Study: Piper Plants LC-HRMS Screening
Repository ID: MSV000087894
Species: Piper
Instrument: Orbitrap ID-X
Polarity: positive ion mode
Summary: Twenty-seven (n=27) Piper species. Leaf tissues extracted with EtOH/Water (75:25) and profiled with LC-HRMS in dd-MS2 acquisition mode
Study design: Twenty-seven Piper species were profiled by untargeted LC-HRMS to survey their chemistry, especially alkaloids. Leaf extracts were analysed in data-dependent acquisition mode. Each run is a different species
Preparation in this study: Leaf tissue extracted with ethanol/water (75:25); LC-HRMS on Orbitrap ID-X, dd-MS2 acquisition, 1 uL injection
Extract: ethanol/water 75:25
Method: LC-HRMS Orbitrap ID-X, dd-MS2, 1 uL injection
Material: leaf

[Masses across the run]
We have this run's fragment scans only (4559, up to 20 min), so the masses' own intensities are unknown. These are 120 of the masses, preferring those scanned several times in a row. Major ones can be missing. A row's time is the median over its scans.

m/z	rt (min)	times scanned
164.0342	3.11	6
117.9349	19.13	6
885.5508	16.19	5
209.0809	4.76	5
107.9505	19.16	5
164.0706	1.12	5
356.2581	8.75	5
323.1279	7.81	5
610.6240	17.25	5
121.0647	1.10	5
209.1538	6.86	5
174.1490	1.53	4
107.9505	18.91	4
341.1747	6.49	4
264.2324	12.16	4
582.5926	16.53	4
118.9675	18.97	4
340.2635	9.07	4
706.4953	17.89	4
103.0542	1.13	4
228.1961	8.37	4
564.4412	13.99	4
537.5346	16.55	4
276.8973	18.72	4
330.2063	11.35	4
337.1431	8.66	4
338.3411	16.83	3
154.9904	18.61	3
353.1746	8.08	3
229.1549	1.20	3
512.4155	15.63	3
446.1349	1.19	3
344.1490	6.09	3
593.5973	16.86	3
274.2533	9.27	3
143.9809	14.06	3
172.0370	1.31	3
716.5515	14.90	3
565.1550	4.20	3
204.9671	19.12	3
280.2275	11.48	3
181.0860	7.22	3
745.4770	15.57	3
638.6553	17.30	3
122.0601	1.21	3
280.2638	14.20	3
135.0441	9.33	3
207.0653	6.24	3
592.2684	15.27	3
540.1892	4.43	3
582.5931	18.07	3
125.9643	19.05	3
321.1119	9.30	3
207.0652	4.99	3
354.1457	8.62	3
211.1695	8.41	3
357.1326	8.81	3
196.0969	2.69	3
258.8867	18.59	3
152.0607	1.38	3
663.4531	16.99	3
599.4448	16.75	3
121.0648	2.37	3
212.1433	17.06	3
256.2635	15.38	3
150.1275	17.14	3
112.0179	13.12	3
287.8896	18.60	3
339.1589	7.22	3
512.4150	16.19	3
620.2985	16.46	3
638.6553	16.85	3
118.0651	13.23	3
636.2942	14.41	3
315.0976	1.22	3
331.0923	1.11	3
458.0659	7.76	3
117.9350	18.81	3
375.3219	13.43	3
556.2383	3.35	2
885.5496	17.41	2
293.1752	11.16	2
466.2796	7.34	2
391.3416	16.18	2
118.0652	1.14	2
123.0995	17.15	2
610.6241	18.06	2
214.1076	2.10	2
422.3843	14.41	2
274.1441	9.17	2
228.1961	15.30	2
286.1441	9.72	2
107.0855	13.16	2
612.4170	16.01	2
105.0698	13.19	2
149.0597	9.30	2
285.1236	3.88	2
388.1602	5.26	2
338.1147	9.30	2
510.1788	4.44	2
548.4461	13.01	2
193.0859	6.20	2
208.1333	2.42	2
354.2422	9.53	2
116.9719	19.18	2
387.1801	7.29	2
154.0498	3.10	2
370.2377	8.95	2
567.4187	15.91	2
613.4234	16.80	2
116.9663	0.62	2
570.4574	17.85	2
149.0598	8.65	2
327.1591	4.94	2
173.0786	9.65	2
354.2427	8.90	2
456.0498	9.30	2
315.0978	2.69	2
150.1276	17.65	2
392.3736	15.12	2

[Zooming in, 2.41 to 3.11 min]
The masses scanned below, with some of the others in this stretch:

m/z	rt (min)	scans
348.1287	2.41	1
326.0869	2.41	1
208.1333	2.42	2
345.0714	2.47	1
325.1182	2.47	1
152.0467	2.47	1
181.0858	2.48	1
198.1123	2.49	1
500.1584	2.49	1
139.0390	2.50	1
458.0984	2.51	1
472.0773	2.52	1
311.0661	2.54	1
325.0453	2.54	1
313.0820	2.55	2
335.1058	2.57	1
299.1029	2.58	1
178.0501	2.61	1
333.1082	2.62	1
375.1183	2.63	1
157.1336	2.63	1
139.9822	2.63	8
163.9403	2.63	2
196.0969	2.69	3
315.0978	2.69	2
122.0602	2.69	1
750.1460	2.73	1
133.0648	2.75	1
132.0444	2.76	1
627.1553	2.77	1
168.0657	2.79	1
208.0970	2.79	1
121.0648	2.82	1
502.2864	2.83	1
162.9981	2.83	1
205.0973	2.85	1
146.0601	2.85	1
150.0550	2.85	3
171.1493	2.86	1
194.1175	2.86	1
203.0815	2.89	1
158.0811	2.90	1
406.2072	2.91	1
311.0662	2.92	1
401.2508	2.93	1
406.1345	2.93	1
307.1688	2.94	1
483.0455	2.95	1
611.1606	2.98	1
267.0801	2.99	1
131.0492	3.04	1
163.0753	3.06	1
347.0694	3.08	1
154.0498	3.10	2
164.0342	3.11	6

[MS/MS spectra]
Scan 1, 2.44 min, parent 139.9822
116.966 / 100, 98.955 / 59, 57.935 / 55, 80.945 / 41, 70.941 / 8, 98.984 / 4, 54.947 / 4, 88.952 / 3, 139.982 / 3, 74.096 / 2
Reads as inorganic or metal-containing ion. (p = 0.80)

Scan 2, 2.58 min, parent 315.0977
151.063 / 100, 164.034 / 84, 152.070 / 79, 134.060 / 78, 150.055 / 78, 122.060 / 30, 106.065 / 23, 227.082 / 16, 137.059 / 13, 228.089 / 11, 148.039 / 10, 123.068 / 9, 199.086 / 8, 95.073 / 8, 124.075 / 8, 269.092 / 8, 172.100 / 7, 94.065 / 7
Best ion formula, uncertain: C16H15N2O5+. Another ion of the same compound would help confirm this. (p = 0.76).
Annotated peaks: 94.065 C6H8N+; 106.065 C7H8N+; 122.060 C7H8NO+; 124.075 C7H10NO+; 134.060 C8H8NO+; 137.059 C8H9O2+; 148.039 C8H6NO2+; 150.055 C8H8NO2+; 151.063 C8H9NO2+•; 152.070 C8H10NO2+; 164.034 C8H6NO3+; 199.086 C12H11N2O+; 227.082 C13H11N2O2+ loss of C3H4O3; 228.089 C13H12N2O2+•; 269.092 C15H13N2O3+ loss of CH2O2

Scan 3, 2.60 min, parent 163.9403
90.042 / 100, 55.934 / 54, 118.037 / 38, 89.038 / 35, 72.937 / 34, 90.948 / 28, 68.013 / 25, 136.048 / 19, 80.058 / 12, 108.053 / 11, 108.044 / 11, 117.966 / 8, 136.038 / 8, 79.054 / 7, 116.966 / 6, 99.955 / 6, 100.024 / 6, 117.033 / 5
Reads as iron adduct ion (FeC2H4O5+). A better scan would help confirm this. (p = 0.85)

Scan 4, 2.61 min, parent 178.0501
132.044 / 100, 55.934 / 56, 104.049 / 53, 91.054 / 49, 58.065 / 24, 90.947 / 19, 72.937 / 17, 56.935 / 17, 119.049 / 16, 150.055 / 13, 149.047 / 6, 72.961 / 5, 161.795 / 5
Ion formula C9H8NO3+; adduct and structure open. (p = 0.98).
Annotated peaks: 91.054 C7H7+ loss of C2HNO3; 104.049 C7H6N+ loss of C2H2O3; 119.049 C8H7O+ loss of CHNO2; 132.044 C8H6NO+ loss of CH2O2; 150.055 C8H8NO2+ loss of CO

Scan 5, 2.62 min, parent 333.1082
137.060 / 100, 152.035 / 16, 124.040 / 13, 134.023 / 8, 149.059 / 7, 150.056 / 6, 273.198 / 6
Best ion formula, uncertain: C16H17N2O6+. (p = 0.78).
Annotated peaks: 124.040 C6H6NO2+; 134.023 C7H4NO2+; 137.060 C8H9O2+; 149.059 C9H9O2+; 150.056 C8H8NO2+; 152.035 C7H6NO3+

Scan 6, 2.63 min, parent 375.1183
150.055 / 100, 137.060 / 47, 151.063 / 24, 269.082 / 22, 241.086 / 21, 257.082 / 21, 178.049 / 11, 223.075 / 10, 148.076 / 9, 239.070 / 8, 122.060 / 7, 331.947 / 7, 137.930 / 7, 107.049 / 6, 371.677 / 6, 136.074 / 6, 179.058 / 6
Low-mass fragments fit 137.060 C8H9O2+, 122.060 C7H8NO+, 107.049 C7H7O+. No confident formula. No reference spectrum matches.

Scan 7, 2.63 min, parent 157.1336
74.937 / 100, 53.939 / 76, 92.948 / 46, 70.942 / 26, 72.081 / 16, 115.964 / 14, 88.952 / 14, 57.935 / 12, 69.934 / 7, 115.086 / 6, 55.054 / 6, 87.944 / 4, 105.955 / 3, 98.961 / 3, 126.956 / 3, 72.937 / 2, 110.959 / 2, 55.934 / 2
Best ion formula, uncertain: C8H17N2O+. The call may need more than this one scan. Some main peaks are unassigned, so the spectrum may be mixed.

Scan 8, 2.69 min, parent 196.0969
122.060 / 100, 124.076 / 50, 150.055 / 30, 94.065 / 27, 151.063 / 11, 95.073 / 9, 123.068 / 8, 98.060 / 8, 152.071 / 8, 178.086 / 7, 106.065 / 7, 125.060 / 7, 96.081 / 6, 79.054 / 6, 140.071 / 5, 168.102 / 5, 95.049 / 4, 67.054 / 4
Ion formula C10H14NO3+; adduct and structure open. (p = 0.99).
Annotated peaks: 79.054 C6H7+; 94.065 C6H8N+; 96.081 C6H10N+; 98.060 C5H8NO+ loss of C5H6O2; 106.065 C7H8N+ loss of C3H6O3; 122.060 C7H8NO+ loss of C3H6O2; 124.076 C7H10NO+ loss of C3H4O2; 125.060 C7H9O2+ loss of C3H5NO; 140.071 C7H10NO2+ loss of C3H4O; 150.055 C8H8NO2+ loss of C2H6O; 151.063 C8H9NO2+•; 152.071 C8H10NO2+ loss of C2H4O; 168.102 C9H14NO2+ loss of CO; 178.086 C10H12NO2+ loss of H2O
Ranked candidates for C10H13NO3 [M+H]+: 1-ethoxy-6-methyl-1,3-dihydrofuro[3,4-c]pyridin-7-ol, CCOC1OCc2cnc(C)c(O)c21, p=0.10; something else, p=0.90

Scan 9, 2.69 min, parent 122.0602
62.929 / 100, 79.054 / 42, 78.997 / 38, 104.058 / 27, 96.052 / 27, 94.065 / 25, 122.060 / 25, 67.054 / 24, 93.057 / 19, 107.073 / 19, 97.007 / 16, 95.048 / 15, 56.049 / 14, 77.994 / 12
C7H8NO+; most likely C7H7NO as [M+H]+. No structure assigned.

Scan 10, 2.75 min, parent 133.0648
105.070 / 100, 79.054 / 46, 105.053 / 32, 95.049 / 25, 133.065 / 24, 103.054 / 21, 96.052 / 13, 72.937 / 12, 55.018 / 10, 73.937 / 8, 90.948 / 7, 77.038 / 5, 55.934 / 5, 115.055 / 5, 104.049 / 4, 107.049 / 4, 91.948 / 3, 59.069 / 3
Ion formula C9H9O+; adduct and structure open. (p = 1.00).
Annotated peaks: 55.018 C3H3O+ loss of C6H6; 77.038 C6H5+ loss of C3H4O; 79.054 C6H7+ loss of C3H2O; 95.049 C6H7O+ loss of C3H2; 103.054 C8H7+ loss of CH2O; 105.070 C8H9+ loss of CO; 107.049 C7H7O+ loss of C2H2; 115.055 C9H7+ loss of H2O; 133.065 precursor
Ranked candidates for C9H8O [M+H]+: 6-methyl-1-benzofuran, Cc1ccc2ccoc2c1, p=0.04; 4-Methylbenzofuran, Cc1cccc2occc12, p=0.03; 5-methyl-1-benzofuran, Cc1ccc2occc2c1, p=0.03; something else, p=0.90

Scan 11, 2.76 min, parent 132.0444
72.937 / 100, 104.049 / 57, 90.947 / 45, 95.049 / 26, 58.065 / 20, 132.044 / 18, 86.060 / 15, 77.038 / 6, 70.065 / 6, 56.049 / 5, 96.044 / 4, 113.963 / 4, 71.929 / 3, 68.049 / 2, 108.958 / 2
Ion formula C8H6NO+; adduct and structure open. Another ion of the same compound would help confirm this. Some main peaks are unassigned, so the spectrum may be mixed.

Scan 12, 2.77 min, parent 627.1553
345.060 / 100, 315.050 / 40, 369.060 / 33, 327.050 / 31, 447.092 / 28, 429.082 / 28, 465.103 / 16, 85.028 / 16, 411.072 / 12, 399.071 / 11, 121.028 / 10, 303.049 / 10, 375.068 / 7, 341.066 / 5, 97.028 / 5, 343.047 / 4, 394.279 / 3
Level 3: related to the [M+H]+ ion of Vitexin 2''-O-beta-D-glucoside, O=c1cc(-c2ccc(O)cc2)oc2c(C3OC(CO)C(O)C(O)C3OC3OC(CO)C(O)C(O)C3O)c(O)cc(O)c12, with +O2 (+31.9898 Da). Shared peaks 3, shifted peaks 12. That gives C27H30O17 ([M+H]+). Most simply two more oxygens, position undetermined. The formula is firmer than the structure.
Annotated peaks: 85.028 C4H5O2+; 97.028 C5H5O2+; 121.028 C7H5O2+; 303.049 C15H11O7+; 315.050 C16H11O7+; 327.050 C17H11O7+; 341.066 C18H13O7+; 345.060 C17H13O8+; 369.060 C19H13O8+; 399.071 C20H15O9+; 429.082 C21H17O10+; 447.092 C21H19O11+; 465.103 C21H21O12+

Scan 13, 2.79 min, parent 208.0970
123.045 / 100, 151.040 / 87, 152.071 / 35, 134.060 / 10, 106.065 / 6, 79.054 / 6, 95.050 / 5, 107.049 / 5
Best ion formula, uncertain: C11H14NO3+. Another ion of the same compound would help confirm this.

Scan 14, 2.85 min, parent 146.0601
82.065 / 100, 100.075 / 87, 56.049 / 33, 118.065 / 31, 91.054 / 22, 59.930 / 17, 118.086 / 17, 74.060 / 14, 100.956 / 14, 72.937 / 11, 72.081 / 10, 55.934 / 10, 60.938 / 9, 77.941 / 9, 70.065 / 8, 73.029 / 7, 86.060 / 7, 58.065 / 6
Ion formula C9H8NO+; adduct and structure open. May be an in-source fragment.

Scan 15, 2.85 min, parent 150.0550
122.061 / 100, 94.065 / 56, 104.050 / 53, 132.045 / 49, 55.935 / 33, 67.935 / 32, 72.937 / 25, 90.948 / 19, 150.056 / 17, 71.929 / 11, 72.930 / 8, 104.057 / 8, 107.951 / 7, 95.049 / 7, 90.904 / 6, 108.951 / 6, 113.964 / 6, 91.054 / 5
Ion formula C8H8NO2+; adduct and structure open. A better scan would help confirm this. (p = 0.98).
Annotated peaks: 91.054 C7H7+ loss of CHNO2; 94.065 C6H8N+ loss of C2O2; 95.049 C6H7O+ loss of C2HNO; 104.050 C7H6N+ loss of CH2O2; 122.061 C7H8NO+ loss of CO; 132.045 C8H6NO+ loss of H2O; 150.056 precursor

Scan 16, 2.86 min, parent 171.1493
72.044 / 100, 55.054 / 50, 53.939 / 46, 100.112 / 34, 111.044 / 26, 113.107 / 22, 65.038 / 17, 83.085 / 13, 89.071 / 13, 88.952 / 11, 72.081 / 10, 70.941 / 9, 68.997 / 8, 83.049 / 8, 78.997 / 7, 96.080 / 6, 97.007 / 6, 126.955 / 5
C9H19N2O+; most likely C9H18N2O as [M+H]+. No structure assigned. (p = 0.84).
Annotated peaks: 55.054 C4H7+; 65.038 C5H5+; 72.044 C3H6NO+ loss of C6H13N; 72.081 C4H10N+ loss of C5H9NO; 83.049 C5H7O+ loss of C4H12N2; 83.085 C6H11+ loss of C3H8N2O; 89.071 C3H9N2O+ loss of C6H10; 96.080 C6H10N+ loss of C3H9NO; 100.112 C6H14N+ loss of C3H5NO; 113.107 C6H13N2+ loss of C3H6O
Ranked candidates for C9H18N2O [M+H]+: 3-Cyclohexyl-1,1-dimethylurea, CN(C)C(=O)NC1CCCCC1, p=0.14; something else, p=0.86

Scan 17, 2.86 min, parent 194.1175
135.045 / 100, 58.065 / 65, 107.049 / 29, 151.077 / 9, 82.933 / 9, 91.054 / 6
Ion formula C11H16NO2+; adduct and structure open. A better scan would help confirm this. (p = 0.94).
Annotated peaks: 58.065 C3H8N+; 91.054 C7H7+; 107.049 C7H7O+ loss of C4H9NO; 135.045 C8H7O2+ loss of C3H9N

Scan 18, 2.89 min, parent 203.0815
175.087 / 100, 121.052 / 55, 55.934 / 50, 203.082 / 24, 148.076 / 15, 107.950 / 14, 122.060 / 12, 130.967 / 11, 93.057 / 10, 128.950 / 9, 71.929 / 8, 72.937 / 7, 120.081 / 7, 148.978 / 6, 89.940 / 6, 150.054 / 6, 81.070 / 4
Best ion formula, uncertain: C11H11N2O2+. (p = 0.75).
Annotated peaks: 120.081 C8H10N+ loss of C3HNO2; 121.052 C7H7NO+•; 122.060 C7H8NO+ loss of C4H3NO; 148.076 C9H10NO+ loss of C2HNO; 150.054 C8H8NO2+ loss of C3H3N; 175.087 C10H11N2O+ loss of CO; 203.082 precursor

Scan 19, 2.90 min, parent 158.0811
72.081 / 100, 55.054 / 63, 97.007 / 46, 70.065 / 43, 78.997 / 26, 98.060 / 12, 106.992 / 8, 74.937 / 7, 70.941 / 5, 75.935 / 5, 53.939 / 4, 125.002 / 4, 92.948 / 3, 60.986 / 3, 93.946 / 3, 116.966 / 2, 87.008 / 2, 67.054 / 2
Best ion formula, uncertain: C7H12NO3+. The call may need more than this one scan. (p = 0.83).
Annotated peaks: 55.054 C4H7+; 70.065 C4H8N+ loss of C3H4O3; 72.081 C4H10N+ loss of C3H2O3; 98.060 C5H8NO+ loss of C2H4O2

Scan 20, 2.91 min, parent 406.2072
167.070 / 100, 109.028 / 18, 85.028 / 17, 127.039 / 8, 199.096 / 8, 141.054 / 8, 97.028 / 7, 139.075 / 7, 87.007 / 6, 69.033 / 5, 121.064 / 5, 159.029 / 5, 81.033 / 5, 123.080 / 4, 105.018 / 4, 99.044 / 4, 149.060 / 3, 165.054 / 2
C18H32NO9+; most likely C18H28O9 as [M+NH4]+. No structure assigned. (p = 0.90).
Annotated peaks: 69.033 C4H5O+; 81.033 C5H5O+; 85.028 C4H5O2+; 87.007 C3H3O3+; 97.028 C5H5O2+; 105.018 C3H5O4+; 109.028 C6H5O2+; 121.064 C8H9O+; 123.080 C8H11O+; 127.039 C6H7O3+; 139.075 C8H11O2+; 141.054 C7H9O3+; 159.029 C6H7O5+; 167.070 C9H11O3+; 199.096 C10H15O4+

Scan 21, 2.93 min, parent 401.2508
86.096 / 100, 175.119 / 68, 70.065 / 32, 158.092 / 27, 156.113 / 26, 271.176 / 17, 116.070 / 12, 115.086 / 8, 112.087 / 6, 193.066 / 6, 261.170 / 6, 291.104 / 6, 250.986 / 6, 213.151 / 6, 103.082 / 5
Best ion formula, uncertain: C17H33N6O5+. (p = 0.57).
Annotated peaks: 70.065 C4H8N+; 86.096 C5H12N+; 112.087 C5H10N3+; 115.086 C5H11N2O+; 116.070 C5H10NO2+; 156.113 C7H14N3O+; 158.092 C6H12N3O2+; 175.119 C6H15N4O2+; 261.170 C14H21N4O+; 271.176 C12H23N4O3+

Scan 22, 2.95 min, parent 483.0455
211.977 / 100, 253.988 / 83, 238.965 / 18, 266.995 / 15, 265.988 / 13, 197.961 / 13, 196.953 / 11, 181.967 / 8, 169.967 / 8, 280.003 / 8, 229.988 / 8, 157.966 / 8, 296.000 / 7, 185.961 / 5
Reads as inorganic or metal-containing ion. (p = 0.80)

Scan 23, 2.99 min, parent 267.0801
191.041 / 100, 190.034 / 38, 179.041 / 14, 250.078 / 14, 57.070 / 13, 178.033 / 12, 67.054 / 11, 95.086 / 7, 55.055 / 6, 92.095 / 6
Low-mass fragments fit 95.086 C7H11+, 67.054 C5H7+, 57.070 C4H9+, 55.055 C4H7+. No confident formula. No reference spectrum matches.

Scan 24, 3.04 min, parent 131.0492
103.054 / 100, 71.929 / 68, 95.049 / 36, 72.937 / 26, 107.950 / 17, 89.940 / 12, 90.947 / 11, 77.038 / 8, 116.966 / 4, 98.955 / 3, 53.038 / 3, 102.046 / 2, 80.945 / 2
Ion formula C9H7O+; adduct and structure open.

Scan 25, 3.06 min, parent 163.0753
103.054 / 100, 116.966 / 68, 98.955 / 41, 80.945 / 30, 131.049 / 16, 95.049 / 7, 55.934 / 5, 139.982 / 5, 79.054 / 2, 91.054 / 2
Ion formula C10H11O2+; adduct and structure open. Some main peaks are unassigned, so the spectrum may be mixed.

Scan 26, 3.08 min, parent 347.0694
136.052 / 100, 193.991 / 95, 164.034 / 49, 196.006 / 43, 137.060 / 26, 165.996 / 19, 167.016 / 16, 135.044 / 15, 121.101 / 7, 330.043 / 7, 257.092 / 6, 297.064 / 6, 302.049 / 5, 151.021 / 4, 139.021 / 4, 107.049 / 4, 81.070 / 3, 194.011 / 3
Ranked ion formulas (unconfirmed): C16H15N2O5S+ 0.89. If right, neutral C16H14N2O5S, [M+H]+. Under C16H15N2O5S+: peaks explained: 330.043 C16H12NO5S+, 302.049 C15H12NO4S+, 257.092 C14H13N2O3+, 196.006 C8H6NO3S+, 167.016 C8H7O2S+, 165.996 C7H4NO2S+, 164.034 C8H6NO3+, 151.021 C8H7OS+, 137.060 C8H9O2+, 135.044 C8H7O2+. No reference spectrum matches.

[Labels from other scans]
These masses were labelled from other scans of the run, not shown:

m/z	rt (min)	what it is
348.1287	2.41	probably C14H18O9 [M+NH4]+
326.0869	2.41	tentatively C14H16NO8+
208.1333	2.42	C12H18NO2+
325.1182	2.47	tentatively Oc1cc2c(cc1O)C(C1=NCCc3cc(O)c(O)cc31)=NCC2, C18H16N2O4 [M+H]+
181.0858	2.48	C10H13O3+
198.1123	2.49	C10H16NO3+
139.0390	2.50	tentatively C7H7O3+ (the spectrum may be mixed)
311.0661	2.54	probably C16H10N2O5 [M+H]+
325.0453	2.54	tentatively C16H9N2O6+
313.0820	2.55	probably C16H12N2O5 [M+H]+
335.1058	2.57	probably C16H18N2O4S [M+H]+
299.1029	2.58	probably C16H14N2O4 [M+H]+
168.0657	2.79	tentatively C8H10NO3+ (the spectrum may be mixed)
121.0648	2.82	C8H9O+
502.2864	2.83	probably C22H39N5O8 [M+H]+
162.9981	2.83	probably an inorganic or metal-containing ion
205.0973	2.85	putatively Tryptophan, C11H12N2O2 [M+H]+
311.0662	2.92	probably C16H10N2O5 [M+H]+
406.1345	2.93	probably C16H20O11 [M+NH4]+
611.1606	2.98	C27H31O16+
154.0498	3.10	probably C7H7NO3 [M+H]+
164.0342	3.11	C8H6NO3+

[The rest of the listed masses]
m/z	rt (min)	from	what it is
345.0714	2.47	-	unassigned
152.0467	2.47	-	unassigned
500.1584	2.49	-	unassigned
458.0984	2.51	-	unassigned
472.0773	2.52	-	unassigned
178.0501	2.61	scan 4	C9H8NO3+
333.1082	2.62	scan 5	tentatively C16H17N2O6+
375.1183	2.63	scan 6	unassigned
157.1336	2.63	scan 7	tentatively C8H17N2O+ (the spectrum may be mixed)
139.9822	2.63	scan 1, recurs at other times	probably an inorganic or metal-containing ion (perhaps background, or a peak's tail)
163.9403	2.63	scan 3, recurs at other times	probably an iron adduct ion (perhaps background, or a peak's tail)
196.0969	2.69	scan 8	C10H14NO3+
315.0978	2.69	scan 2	tentatively C16H15N2O5+
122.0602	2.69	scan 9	probably C7H7NO [M+H]+
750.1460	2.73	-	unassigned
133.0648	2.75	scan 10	C9H9O+
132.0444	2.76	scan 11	probably C8H6NO+ (the spectrum may be mixed)
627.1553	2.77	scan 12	probably C27H30O17 [M+H]+
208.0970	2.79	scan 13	tentatively C11H14NO3+
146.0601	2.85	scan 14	probably C9H8NO+
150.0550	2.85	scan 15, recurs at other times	probably C8H8NO2+ (perhaps background, or a peak's tail)
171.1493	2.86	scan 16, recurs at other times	probably C9H18N2O [M+H]+ (perhaps background, or a peak's tail)
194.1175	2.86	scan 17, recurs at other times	probably C11H16NO2+ (perhaps background, or a peak's tail)
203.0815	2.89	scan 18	tentatively C11H11N2O2+
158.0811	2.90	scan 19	tentatively C7H12NO3+
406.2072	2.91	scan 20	probably C18H28O9 [M+NH4]+
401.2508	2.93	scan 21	tentatively C17H33N6O5+
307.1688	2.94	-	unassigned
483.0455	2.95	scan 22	probably an inorganic or metal-containing ion
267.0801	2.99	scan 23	unassigned
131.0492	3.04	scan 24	probably C9H7O+
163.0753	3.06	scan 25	probably C10H11O2+ (the spectrum may be mixed)
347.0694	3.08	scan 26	unassigned